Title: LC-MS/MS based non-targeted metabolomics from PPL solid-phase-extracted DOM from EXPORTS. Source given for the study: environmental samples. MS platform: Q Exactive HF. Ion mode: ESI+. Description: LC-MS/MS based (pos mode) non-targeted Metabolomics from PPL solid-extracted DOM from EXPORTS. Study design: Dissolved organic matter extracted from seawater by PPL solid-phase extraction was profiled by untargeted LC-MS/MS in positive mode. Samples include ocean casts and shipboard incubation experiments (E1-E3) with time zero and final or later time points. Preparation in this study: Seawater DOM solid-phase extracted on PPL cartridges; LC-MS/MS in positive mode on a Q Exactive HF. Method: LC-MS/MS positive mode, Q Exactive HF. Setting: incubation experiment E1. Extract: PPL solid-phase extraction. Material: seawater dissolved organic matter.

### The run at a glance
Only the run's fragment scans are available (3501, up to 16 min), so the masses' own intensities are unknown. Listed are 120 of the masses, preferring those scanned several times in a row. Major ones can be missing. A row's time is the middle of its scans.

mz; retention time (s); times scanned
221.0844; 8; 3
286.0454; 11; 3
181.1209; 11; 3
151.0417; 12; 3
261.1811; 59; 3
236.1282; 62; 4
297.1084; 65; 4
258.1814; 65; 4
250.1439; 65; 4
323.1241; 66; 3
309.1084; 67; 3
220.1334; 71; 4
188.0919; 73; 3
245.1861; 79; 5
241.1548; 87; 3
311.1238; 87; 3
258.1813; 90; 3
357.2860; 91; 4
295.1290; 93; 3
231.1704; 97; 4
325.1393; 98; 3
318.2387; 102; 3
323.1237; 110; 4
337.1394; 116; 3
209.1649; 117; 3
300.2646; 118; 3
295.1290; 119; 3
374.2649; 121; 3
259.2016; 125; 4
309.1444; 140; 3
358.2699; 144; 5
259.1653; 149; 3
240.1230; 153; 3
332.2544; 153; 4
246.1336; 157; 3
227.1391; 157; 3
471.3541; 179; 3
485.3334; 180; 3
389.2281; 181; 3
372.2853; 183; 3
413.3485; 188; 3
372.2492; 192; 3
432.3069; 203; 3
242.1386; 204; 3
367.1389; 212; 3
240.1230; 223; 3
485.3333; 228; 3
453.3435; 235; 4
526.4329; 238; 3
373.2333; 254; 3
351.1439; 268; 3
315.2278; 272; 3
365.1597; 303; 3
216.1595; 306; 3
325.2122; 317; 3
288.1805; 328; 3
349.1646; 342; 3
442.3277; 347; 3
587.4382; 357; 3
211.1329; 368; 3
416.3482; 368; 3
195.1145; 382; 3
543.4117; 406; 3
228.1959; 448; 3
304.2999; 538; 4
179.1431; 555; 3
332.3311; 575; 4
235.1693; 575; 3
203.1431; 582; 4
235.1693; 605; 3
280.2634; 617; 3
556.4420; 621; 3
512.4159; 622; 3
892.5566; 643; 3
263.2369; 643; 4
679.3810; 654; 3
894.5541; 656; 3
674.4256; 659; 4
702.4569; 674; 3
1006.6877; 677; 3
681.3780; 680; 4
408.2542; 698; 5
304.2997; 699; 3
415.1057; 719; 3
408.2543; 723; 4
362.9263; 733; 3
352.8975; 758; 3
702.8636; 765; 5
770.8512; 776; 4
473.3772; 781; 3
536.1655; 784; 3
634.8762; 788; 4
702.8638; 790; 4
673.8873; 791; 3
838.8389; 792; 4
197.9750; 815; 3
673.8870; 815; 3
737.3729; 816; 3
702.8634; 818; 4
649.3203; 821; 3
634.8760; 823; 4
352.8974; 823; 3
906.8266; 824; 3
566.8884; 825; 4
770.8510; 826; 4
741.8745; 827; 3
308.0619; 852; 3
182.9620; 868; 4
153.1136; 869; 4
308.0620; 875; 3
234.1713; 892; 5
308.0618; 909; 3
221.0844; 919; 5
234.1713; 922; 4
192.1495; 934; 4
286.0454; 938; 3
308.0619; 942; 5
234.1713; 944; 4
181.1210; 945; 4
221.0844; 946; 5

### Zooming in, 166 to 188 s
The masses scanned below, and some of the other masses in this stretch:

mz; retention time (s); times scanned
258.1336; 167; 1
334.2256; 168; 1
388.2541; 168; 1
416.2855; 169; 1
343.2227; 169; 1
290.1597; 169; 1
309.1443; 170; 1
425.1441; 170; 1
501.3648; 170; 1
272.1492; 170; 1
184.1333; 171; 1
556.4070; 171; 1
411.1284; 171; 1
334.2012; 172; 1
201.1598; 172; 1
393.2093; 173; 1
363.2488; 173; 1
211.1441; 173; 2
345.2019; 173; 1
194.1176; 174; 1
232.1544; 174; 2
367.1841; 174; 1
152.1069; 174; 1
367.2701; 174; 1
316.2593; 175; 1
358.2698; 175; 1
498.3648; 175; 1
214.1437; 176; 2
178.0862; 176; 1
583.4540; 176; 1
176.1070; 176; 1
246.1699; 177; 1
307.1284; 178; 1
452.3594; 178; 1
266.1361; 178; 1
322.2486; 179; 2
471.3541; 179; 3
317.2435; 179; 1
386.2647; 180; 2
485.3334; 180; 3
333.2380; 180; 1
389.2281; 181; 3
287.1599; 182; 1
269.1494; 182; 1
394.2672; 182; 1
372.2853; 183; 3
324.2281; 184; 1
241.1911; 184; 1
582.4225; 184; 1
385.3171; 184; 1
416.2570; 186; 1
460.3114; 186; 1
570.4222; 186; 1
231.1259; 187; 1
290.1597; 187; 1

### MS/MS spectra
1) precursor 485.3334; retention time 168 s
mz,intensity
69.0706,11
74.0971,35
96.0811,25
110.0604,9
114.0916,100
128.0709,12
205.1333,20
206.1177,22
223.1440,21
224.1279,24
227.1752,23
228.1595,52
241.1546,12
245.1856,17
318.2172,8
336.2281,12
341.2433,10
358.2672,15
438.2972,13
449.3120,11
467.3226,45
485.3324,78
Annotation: Best ion formula, uncertain: C24H45N4O6+.
Fragment ions: 485.3324 = C24H45N4O6+ precursor; 467.3226 = C24H43N4O5+ (H2O lost); 449.3120 = C24H41N4O4+ (2 H2O lost); 438.2972 = C23H40N3O5+ (CH5NO lost); 341.2433 = C18H33N2O4+ (C6H12N2O2 lost); 336.2281 = C18H30N3O3+ (C6H15NO3 lost); 245.1856 = C12H25N2O3+; 241.1546 = C12H21N2O3+; 228.1595 = C12H22NO3+; 227.1752 = C12H23N2O2+; 224.1279 = C12H18NO3+; 223.1440 = C12H19N2O2+; 206.1177 = C12H16NO2+; 205.1333 = C12H17N2O+; 128.0709 = C6H10NO2+; 114.0916 = C6H12NO+; 110.0604 = C6H8NO+; 96.0811 = C6H10N+; 74.0971 = C4H12N+; 69.0706 = C5H9+

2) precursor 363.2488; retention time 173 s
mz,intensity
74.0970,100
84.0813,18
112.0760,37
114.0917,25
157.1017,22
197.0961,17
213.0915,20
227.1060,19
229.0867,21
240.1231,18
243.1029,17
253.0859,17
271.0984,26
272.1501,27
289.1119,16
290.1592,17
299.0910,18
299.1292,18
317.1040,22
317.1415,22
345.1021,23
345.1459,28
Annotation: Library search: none. Ranked ion formulas (unconfirmed): C17H35N2O6+, score 0.10. Low-mass fragments fit 157.1017 C12H13+, 114.0917 C6H12NO+, 112.0760 C6H10NO+, 84.0813 C5H10N+, 74.0970 C4H12N+. Often a marker: 84.0813 (lysine or pipecolate immonium); isomers are possible.

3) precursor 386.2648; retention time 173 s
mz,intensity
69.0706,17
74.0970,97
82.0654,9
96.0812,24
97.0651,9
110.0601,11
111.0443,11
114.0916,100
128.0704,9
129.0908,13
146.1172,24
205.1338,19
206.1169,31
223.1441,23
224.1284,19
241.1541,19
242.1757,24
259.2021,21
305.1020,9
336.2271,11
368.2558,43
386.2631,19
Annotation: Likely formula C19H35N3O5 ([M+H]+, ion C19H36N3O5+).
Fragment ions: 386.2631 = C19H36N3O5+ precursor; 368.2558 = C19H34N3O4+ (H2O lost); 259.2021 = C13H27N2O3+ (C6H9NO2 lost); 242.1757 = C13H24NO3+ (C6H12N2O2 lost); 224.1284 = C12H18NO3+ (C7H18N2O2 lost); 223.1441 = C12H19N2O2+ (C7H17NO3 lost); 205.1338 = C12H17N2O+; 146.1172 = C7H16NO2+; 129.0908 = C7H13O2+; 128.0704 = C6H10NO2+; 114.0916 = C6H12NO+; 111.0443 = C6H7O2+; 110.0601 = C6H8NO+; 97.0651 = C6H9O+; 96.0812 = C6H10N+; 82.0654 = C5H8N+; 74.0970 = C4H12N+; 69.0706 = C5H9+

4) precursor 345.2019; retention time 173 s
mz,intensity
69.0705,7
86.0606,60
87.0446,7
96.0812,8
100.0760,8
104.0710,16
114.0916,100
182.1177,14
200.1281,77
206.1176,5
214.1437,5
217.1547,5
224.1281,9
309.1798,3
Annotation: Likely formula C16H28N2O6 ([M+H]+, ion C16H29N2O6+). Likely class: Carboxylic acids and derivatives.
Chance of each structure for C16H28N2O6 [M+H]+: 0.17 O=C(O)CCCCC(=O)NCCCCCC(=O)NCCCC(=O)O (in silico); 0.83 not listed
Fragment ions: 224.1281 = C12H18NO3+ (C4H11NO3 lost); 217.1547 = C10H21N2O3+ (C6H8O3 lost); 214.1437 = C11H20NO3+ (C5H9NO3 lost); 200.1281 = C10H18NO3+ (C6H11NO3 lost); 182.1177 = C10H16NO2+ (C6H13NO4 lost); 114.0916 = C6H12NO+; 104.0710 = C4H10NO2+; 100.0760 = C5H10NO+; 96.0812 = C6H10N+; 87.0446 = C4H7O2+; 86.0606 = C4H8NO+; 69.0705 = C5H9+

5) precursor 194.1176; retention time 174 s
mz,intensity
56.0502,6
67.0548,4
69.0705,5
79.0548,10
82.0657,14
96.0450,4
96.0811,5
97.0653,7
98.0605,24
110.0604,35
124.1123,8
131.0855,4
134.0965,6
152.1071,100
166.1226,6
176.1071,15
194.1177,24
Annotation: The ion is C11H16NO2+.
Fragment ions: 194.1177 = C11H16NO2+ precursor; 176.1071 = C11H14NO+ (H2O lost); 166.1226 = C10H16NO+ (CO lost); 152.1071 = C9H14NO+ (C2H2O lost); 134.0965 = C9H12N+ (C2H4O2 lost); 131.0855 = C10H11+ (CH5NO2 lost); 124.1123 = C8H14N+ (C3H2O2 lost); 110.0604 = C6H8NO+ (C5H8O lost); 98.0605 = C5H8NO+ (C6H8O lost); 97.0653 = C6H9O+ (C5H7NO lost); 96.0811 = C6H10N+ (C5H6O2 lost); 82.0657 = C5H8N+ (C6H8O2 lost); 79.0548 = C6H7+ (C5H9NO2 lost); 69.0705 = C5H9+ (C6H7NO2 lost); 56.0502 = C3H6N+ (C8H10O2 lost)

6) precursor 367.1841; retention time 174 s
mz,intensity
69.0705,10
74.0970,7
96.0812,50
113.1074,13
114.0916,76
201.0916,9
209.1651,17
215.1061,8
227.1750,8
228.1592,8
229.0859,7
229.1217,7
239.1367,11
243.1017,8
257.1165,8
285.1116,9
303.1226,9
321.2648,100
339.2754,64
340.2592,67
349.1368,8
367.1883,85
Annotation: Comes out with scan 4, and together they fit one molecule, C16H28N2O6, as [M+H]+ there and [M+Na]+ here. Without that clue: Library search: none. Formula: undetermined. Low-mass fragments fit 114.0916 C6H12NO+, 113.1074 C6H13N2+, 96.0812 C6H10N+, 74.0970 C4H12N+, 69.0705 C5H9+.

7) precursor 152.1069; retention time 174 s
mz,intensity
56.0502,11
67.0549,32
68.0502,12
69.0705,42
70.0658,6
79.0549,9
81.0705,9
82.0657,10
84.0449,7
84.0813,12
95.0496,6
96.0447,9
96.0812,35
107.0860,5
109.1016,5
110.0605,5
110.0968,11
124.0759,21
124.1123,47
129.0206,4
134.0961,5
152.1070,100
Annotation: The ion is C9H14NO+.
Fragment ions: 152.1070 = C9H14NO+ precursor; 134.0961 = C9H12N+ (H2O lost); 124.1123 = C8H14N+ (CO lost); 124.0759 = C7H10NO+ (C2H4 lost); 110.0968 = C7H12N+ (C2H2O lost); 110.0605 = C6H8NO+ (C3H6 lost); 109.1016 = C8H13+ (HNCO lost); 107.0860 = C8H11+ (CH3NO lost); 96.0812 = C6H10N+ (C3H4O lost); 96.0447 = C5H6NO+ (C4H8 lost); 95.0496 = C6H7O+ (C3H7N lost); 84.0813 = C5H10N+ (C4H4O lost); 84.0449 = C4H6NO+ (C5H8 lost); 82.0657 = C5H8N+ (C4H6O lost); 81.0705 = C6H9+ (C3H5NO lost); 79.0549 = C6H7+ (C3H7NO lost); 70.0658 = C4H8N+ (C5H6O lost); 69.0705 = C5H9+ (C4H5NO lost); 68.0502 = C4H6N+ (C5H8O lost); 67.0549 = C5H7+ (C4H7NO lost); 56.0502 = C3H6N+ (C6H8O lost)

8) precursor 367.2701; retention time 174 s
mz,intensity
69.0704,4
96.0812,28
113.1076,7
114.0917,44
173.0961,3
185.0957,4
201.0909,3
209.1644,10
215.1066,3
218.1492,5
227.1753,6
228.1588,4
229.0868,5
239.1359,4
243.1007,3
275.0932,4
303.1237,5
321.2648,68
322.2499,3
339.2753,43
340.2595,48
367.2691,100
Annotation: Best ion formula, uncertain: C19H35N4O3+.
Fragment ions: 367.2691 = C19H35N4O3+ precursor; 340.2595 = C18H34N3O3+ (HCN lost); 339.2753 = C18H35N4O2+ (CO lost); 322.2499 = C18H32N3O2+ (CH3NO lost); 321.2648 = C18H33N4O+ (CH2O2 lost); 227.1753 = C12H23N2O2+ (C7H12N2O lost); 209.1644 = C12H21N2O+ (C7H14N2O2 lost); 201.0909 = C13H13O2+; 185.0957 = C13H13O+; 173.0961 = C12H13O+; 114.0917 = C6H12NO+; 113.1076 = C6H13N2+; 96.0812 = C6H10N+; 69.0704 = C5H9+

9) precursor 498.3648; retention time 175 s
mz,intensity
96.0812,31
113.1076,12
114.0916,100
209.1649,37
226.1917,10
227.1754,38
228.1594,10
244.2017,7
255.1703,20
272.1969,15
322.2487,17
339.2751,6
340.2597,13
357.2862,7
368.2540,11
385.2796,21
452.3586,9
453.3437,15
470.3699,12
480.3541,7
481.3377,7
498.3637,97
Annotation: Best ion formula, uncertain: C25H48N5O5+.
Fragment ions: 498.3637 = C25H48N5O5+ precursor; 470.3699 = C24H48N5O4+ (CO lost); 453.3437 = C24H45N4O4+ (CH3NO lost); 357.2862 = C18H37N4O3+ (C7H11NO2 lost); 340.2597 = C18H34N3O3+ (C7H14N2O2 lost); 272.1969 = C13H26N3O3+; 255.1703 = C13H23N2O3+; 244.2017 = C12H26N3O2+; 228.1594 = C12H22NO3+; 227.1754 = C12H23N2O2+; 226.1917 = C12H24N3O+; 209.1649 = C12H21N2O+; 114.0916 = C6H12NO+; 113.1076 = C6H13N2+; 96.0812 = C6H10N+

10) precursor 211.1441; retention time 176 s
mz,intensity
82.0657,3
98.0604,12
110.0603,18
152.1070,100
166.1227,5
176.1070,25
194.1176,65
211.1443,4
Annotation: The ion is C11H19N2O2+.
Fragment ions: 211.1443 = C11H19N2O2+ precursor; 194.1176 = C11H16NO2+ (NH3 lost); 176.1070 = C11H14NO+ (H2O + NH3 lost); 166.1227 = C10H16NO+ (CH3NO lost); 152.1070 = C9H14NO+ (C2H5NO lost); 110.0603 = C6H8NO+ (C5H11NO lost); 98.0604 = C5H8NO+ (C6H11NO lost)

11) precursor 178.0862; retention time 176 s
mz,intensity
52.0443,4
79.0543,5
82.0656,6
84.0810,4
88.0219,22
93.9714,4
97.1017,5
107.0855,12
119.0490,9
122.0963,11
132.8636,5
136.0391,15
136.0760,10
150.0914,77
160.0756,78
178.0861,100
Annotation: The ion is C10H12NO2+. This ion alone may not settle the call.
Fragment ions: 178.0861 = C10H12NO2+ precursor; 160.0756 = C10H10NO+ (H2O lost); 150.0914 = C9H12NO+ (CO lost); 136.0760 = C8H10NO+ (C2H2O lost); 136.0391 = C7H6NO2+ (C3H6 lost); 122.0963 = C8H12N+ (C2O2 lost); 119.0490 = C8H7O+ (C2H5NO lost); 107.0855 = C8H11+ (C2HNO2 lost); 82.0656 = C5H8N+ (C5H4O2 lost); 79.0543 = C6H7+ (C4H5NO2 lost)

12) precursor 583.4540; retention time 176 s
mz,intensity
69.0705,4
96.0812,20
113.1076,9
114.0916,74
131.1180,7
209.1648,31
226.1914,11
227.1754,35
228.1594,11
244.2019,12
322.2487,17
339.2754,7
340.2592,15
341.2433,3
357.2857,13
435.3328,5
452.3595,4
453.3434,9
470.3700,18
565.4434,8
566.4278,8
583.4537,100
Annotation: Likely formula C30H58N6O5 ([M+H]+, ion C30H59N6O5+).
Fragment ions: 583.4537 = C30H59N6O5+ precursor; 566.4278 = C30H56N5O5+ (NH3 lost); 565.4434 = C30H57N6O4+ (H2O lost); 470.3700 = C24H48N5O4+ (C6H11NO lost); 453.3434 = C24H45N4O4+ (C6H14N2O lost); 452.3595 = C24H46N5O3+ (C6H13NO2 lost); 435.3328 = C24H43N4O3+ (C6H16N2O2 lost); 340.2592 = C16H32N6O2+•; 339.2754 = C18H35N4O2+; 322.2487 = C16H30N6O+•; 244.2019 = C12H26N3O2+; 228.1594 = C12H22NO3+; 227.1754 = C12H23N2O2+; 226.1914 = C12H24N3O+; 209.1648 = C12H21N2O+; 131.1180 = C6H15N2O+; 114.0916 = C6H12NO+; 113.1076 = C6H13N2+; 96.0812 = C6H10N+; 69.0705 = C5H9+

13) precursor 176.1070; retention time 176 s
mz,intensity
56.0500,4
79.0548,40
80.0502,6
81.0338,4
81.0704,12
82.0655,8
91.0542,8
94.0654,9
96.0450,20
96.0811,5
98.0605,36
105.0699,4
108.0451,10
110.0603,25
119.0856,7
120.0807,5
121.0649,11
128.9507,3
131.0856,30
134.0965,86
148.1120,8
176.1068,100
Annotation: The ion is C11H14NO+.
Fragment ions: 176.1068 = C11H14NO+ precursor; 148.1120 = C10H14N+ (CO lost); 134.0965 = C9H12N+ (C2H2O lost); 131.0856 = C10H11+ (CH3NO lost); 121.0649 = C8H9O+ (C3H5N lost); 120.0807 = C8H10N+ (C3H4O lost); 119.0856 = C9H11+ (C2H3NO lost); 110.0603 = C6H8NO+ (C5H6 lost); 108.0451 = C6H6NO+ (C5H8 lost); 105.0699 = C8H9+ (C3H5NO lost); 98.0605 = C5H8NO+ (C6H6 lost); 96.0811 = C6H10N+ (C5H4O lost); 96.0450 = C5H6NO+ (C6H8 lost); 94.0654 = C6H8N+ (C5H6O lost); 91.0542 = C7H7+ (C4H7NO lost); 82.0655 = C5H8N+ (C6H6O lost); 81.0704 = C6H9+ (C5H5NO lost); 81.0338 = C5H5O+ (C6H9N lost); 80.0502 = C5H6N+ (C6H8O lost); 79.0548 = C6H7+ (C5H7NO lost); 56.0500 = C3H6N+ (C8H8O lost)

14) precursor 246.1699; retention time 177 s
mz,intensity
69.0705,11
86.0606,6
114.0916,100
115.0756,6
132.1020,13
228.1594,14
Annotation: The ion is C12H24NO4+.
Fragment ions: 228.1594 = C12H22NO3+ (H2O lost); 132.1020 = C6H14NO2+ (C6H10O2 lost); 115.0756 = C6H11O2+ (C6H13NO2 lost); 114.0916 = C6H12NO+ (C6H12O3 lost); 86.0606 = C4H8NO+ (C8H16O3 lost); 69.0705 = C5H9+ (C7H15NO4 lost)

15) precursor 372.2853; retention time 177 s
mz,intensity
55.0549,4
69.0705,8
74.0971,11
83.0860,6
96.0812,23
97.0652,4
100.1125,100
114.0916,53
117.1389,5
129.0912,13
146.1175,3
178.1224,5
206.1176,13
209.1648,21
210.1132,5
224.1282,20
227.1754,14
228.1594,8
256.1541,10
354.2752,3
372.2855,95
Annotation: Likely formula C19H37N3O4 ([M+H]+, ion C19H38N3O4+). Likely class: Fatty Acyls.
Fragment ions: 372.2855 = C19H38N3O4+ precursor; 256.1541 = C13H22NO4+ (C6H16N2 lost); 228.1594 = C12H22NO3+ (C7H16N2O lost); 227.1754 = C12H23N2O2+ (C7H15NO2 lost); 209.1648 = C12H21N2O+ (C7H17NO3 lost); 178.1224 = C11H16NO+; 129.0912 = C7H13O2+; 117.1389 = C6H17N2+; 114.0916 = C6H12NO+; 100.1125 = C6H14N+; 96.0812 = C6H10N+; 83.0860 = C6H11+; 74.0971 = C4H12N+; 69.0705 = C5H9+

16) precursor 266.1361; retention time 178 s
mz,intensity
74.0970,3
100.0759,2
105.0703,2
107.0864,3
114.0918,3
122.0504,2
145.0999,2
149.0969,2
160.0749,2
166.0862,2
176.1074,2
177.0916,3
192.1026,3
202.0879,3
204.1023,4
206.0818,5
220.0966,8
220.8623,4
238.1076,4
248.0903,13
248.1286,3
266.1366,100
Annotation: Best ion formula, uncertain: C12H21NNaO4+. This ion alone may not settle the call.

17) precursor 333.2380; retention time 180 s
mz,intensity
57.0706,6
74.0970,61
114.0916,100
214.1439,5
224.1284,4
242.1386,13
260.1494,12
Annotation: Likely formula C16H29NO5 ([M+NH4]+, ion C16H33N2O5+). Likely class: Fatty Acyls.
Fragment ions: 260.1494 = C12H22NO5+ (C4H11N lost); 214.1439 = C11H20NO3+ (C5H13NO2 lost); 114.0916 = C6H12NO+; 74.0970 = C4H12N+; 57.0706 = C4H9+

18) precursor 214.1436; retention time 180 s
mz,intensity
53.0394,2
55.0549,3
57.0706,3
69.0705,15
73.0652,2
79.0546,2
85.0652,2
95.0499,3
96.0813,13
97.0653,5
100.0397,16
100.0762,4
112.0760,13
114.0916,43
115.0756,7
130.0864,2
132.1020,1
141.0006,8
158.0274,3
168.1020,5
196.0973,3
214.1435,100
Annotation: The ion is C11H20NO3+.
Fragment ions: 214.1435 = C11H20NO3+ precursor; 168.1020 = C9H14NO2+ (C2H6O lost); 130.0864 = C6H12NO2+ (C5H8O lost); 115.0756 = C6H11O2+ (C5H9NO lost); 114.0916 = C6H12NO+ (C5H8O2 lost); 112.0760 = C6H10NO+ (C5H10O2 lost); 100.0762 = C5H10NO+ (C6H10O2 lost); 100.0397 = C4H6NO2+ (C7H14O lost); 97.0653 = C6H9O+ (C5H11NO2 lost); 96.0813 = C6H10N+ (C5H10O3 lost); 95.0499 = C6H7O+ (C5H13NO2 lost); 79.0546 = C6H7+ (C5H13NO3 lost); 73.0652 = C4H9O+ (C7H11NO2 lost); 69.0705 = C5H9+ (C6H11NO3 lost); 57.0706 = C4H9+ (C7H11NO3 lost); 55.0549 = C4H7+ (C7H13NO3 lost); 53.0394 = C4H5+ (C7H15NO3 lost)

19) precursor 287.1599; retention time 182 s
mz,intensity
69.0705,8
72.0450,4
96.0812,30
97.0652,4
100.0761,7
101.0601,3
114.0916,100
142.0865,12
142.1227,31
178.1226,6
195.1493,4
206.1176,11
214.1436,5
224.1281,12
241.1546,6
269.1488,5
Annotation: The ion is C13H23N2O5+.
Fragment ions: 241.1546 = C12H21N2O3+ (CH2O2 lost); 224.1281 = C12H18NO3+ (CH5NO2 lost); 214.1436 = C11H20NO3+ (C2H3NO2 lost); 206.1176 = C12H16NO2+; 195.1493 = C11H19N2O+ (C2H4O4 lost); 178.1226 = C11H16NO+ (C2H7NO4 lost); 142.1227 = C8H16NO+ (C5H7NO4 lost); 142.0865 = C7H12NO2+ (C6H11NO3 lost); 114.0916 = C6H12NO+ (C7H11NO4 lost); 100.0761 = C5H10NO+ (C8H13NO4 lost); 96.0812 = C6H10N+ (C7H13NO5 lost); 69.0705 = C5H9+

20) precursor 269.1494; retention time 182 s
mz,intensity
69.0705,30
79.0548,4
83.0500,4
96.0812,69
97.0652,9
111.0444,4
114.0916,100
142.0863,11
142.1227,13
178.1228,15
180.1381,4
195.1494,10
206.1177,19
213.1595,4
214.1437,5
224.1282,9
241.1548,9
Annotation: Best ion formula, uncertain: C13H21N2O4+.
Fragment ions: 241.1548 = C12H21N2O3+ (CO lost); 224.1282 = C12H18NO3+ (CH3NO lost); 214.1437 = C11H20NO3+ (C2HNO lost); 206.1177 = C12H16NO2+ (CH5NO2 lost); 195.1494 = C11H19N2O+ (C2H2O3 lost); 178.1228 = C11H16NO+ (C2H5NO3 lost); 142.1227 = C8H16NO+ (C5H5NO3 lost); 142.0863 = C7H12NO2+ (C6H9NO2 lost); 114.0916 = C6H12NO+ (C7H9NO3 lost); 97.0652 = C6H9O+ (C7H12N2O3 lost); 96.0812 = C6H10N+ (C7H11NO4 lost); 69.0705 = C5H9+

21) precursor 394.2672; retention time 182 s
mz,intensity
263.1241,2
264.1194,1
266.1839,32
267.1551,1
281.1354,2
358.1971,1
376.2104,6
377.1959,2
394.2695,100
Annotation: Comes out with scan 15, and together they fit one molecule, C19H37N3O4, as [M+H]+ there and [M+Na]+ here. That would make the ion C19H37N3NaO4+.
Fragment ions: 394.2695 = C19H37N3NaO4+ precursor; 266.1839 = C12H25N3NaO2+ (C7H12O2 lost)

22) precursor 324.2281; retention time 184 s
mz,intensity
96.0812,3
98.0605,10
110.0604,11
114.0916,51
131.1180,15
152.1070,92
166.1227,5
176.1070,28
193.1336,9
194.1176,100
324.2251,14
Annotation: Likely formula C17H29N3O3 ([M+H]+, ion C17H30N3O3+).
Fragment ions: 194.1176 = C11H16NO2+ (C6H14N2O lost); 193.1336 = C11H17N2O+ (C6H13NO2 lost); 176.1070 = C11H14NO+ (C6H16N2O2 lost); 166.1227 = C10H16NO+ (C7H14N2O2 lost); 152.1070 = C9H14NO+ (C8H16N2O2 lost); 131.1180 = C6H15N2O+ (C11H15NO2 lost); 114.0916 = C6H12NO+; 110.0604 = C6H8NO+; 98.0605 = C5H8NO+

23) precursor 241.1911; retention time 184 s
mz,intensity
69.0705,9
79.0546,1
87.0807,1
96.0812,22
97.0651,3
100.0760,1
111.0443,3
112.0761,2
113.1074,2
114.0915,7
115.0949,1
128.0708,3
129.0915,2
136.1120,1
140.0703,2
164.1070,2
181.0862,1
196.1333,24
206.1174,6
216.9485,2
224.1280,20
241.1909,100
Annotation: Best ion formula, uncertain: C13H25N2O2+.
Fragment ions: 241.1909 = C13H25N2O2+ precursor; 196.1333 = C11H18NO2+ (C2H7N lost); 164.1070 = C10H14NO+; 140.0703 = C7H10NO2+ (C6H15N lost); 136.1120 = C9H14N+ (C4H11NO2 lost); 129.0915 = C7H13O2+ (C6H12N2 lost); 128.0708 = C6H10NO2+ (C7H15N lost); 114.0915 = C6H12NO+ (C7H13NO lost); 113.1074 = C6H13N2+ (C7H12O2 lost); 112.0761 = C6H10NO+ (C7H15NO lost); 111.0443 = C6H7O2+ (C7H18N2 lost); 100.0760 = C5H10NO+ (C8H15NO lost); 97.0651 = C6H9O+ (C7H16N2O lost); 96.0812 = C6H10N+ (C7H15NO2 lost); 79.0546 = C6H7+ (C7H18N2O2 lost); 69.0705 = C5H9+ (C8H16N2O2 lost)

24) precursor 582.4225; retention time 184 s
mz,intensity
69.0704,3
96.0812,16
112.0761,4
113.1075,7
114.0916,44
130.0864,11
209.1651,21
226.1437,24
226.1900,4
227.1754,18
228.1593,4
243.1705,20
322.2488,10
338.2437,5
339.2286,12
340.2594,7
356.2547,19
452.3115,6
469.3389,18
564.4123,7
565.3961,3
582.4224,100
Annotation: Best ion formula, uncertain: C30H56N5O6+.
Fragment ions: 582.4224 = C30H56N5O6+ precursor; 565.3961 = C30H53N4O6+ (NH3 lost); 564.4123 = C30H54N5O5+ (H2O lost); 469.3389 = C24H45N4O5+ (C6H11NO lost); 356.2547 = C18H34N3O4+; 340.2594 = C18H34N3O3+; 339.2286 = C18H31N2O4+; 338.2437 = C18H32N3O3+; 322.2488 = C18H32N3O2+; 243.1705 = C12H23N2O3+; 228.1593 = C12H22NO3+; 227.1754 = C12H23N2O2+; 226.1437 = C12H20NO3+; 209.1651 = C12H21N2O+; 130.0864 = C6H12NO2+; 114.0916 = C6H12NO+; 113.1075 = C6H13N2+; 112.0761 = C6H10NO+; 96.0812 = C6H10N+; 69.0704 = C5H9+

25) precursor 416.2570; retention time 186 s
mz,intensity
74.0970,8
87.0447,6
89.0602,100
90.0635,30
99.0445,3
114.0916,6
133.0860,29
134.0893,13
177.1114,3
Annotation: [M+H]+ of C18H38O10; best candidate, uncertain: Nonaethylene glycol, OCCOCCOCCOCCOCCOCCOCCOCCOCCO. The selected precursor is its M+1 isotope peak.

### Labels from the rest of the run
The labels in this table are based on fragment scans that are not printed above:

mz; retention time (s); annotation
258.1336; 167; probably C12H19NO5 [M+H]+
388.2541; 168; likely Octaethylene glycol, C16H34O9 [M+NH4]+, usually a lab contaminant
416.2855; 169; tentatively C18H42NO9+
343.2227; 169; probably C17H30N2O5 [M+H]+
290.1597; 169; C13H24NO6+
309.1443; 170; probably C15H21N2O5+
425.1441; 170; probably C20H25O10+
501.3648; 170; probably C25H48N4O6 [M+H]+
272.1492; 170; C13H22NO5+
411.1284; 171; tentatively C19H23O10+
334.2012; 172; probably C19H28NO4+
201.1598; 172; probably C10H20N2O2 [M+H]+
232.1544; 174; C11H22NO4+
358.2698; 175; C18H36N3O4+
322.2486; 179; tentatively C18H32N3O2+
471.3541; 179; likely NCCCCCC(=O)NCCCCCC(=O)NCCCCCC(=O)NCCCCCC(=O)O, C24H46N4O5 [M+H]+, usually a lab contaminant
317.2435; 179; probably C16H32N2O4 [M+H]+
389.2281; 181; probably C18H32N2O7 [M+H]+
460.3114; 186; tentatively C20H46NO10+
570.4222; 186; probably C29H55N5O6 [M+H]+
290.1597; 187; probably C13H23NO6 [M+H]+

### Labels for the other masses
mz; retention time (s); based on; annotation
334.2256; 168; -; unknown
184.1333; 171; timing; probably [M+H-NH3]+ of the molecule that gives 201.1598 (C10H20N2O2)
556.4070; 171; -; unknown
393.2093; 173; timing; probably [M+Na]+ of the molecule that gives 388.2541 (likely Octaethylene glycol), usually a lab contaminant
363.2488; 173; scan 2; unknown
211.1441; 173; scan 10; C11H19N2O2+
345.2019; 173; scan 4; probably C16H28N2O6 [M+H]+
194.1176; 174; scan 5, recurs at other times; C11H16NO2+ (perhaps background, or a peak's tail)
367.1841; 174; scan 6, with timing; probably [M+Na]+ of the molecule that gives 345.2019 (C16H28N2O6)
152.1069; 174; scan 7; C9H14NO+
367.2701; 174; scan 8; tentatively C19H35N4O3+
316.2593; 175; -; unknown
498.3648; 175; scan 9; tentatively C25H48N5O5+
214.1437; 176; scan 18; C11H20NO3+
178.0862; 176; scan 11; probably C10H12NO2+
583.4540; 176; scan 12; probably C30H58N6O5 [M+H]+
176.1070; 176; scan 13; C11H14NO+
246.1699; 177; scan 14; C12H24NO4+
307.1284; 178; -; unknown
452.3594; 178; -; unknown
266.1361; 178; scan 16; tentatively C12H21NNaO4+
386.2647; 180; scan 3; probably C19H35N3O5 [M+H]+
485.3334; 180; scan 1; tentatively C24H45N4O6+
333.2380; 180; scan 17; probably C16H29NO5 [M+NH4]+
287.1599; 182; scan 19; C13H23N2O5+
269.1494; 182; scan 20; tentatively C13H21N2O4+
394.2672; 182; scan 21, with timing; probably [M+Na]+ of the molecule that gives 372.2853 (C19H37N3O4)
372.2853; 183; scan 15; probably C19H37N3O4 [M+H]+
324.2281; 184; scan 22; probably C17H29N3O3 [M+H]+
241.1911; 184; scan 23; tentatively C13H25N2O2+
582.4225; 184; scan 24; tentatively C30H56N5O6+
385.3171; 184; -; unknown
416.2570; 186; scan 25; perhaps an isotope peak of C18H39O10+
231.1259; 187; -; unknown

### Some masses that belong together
- At 168 s, 2 masses probably come from one molecule, likely Octaethylene glycol (C16H34O9), usually a lab contaminant: 388.2541 [M+NH4]+ and 393.2093 [M+Na]+.
- At 172 s, 2 masses probably come from one molecule, C10H20N2O2: 201.1598 [M+H]+ and 184.1333 [M+H-NH3]+.
- At 173 s, 2 masses probably come from one molecule, C16H28N2O6: 345.2019 [M+H]+ and 367.1841 [M+Na]+.
- At 183 s, 2 masses probably come from one molecule, C19H37N3O4: 372.2853 [M+H]+ and 394.2672 [M+Na]+.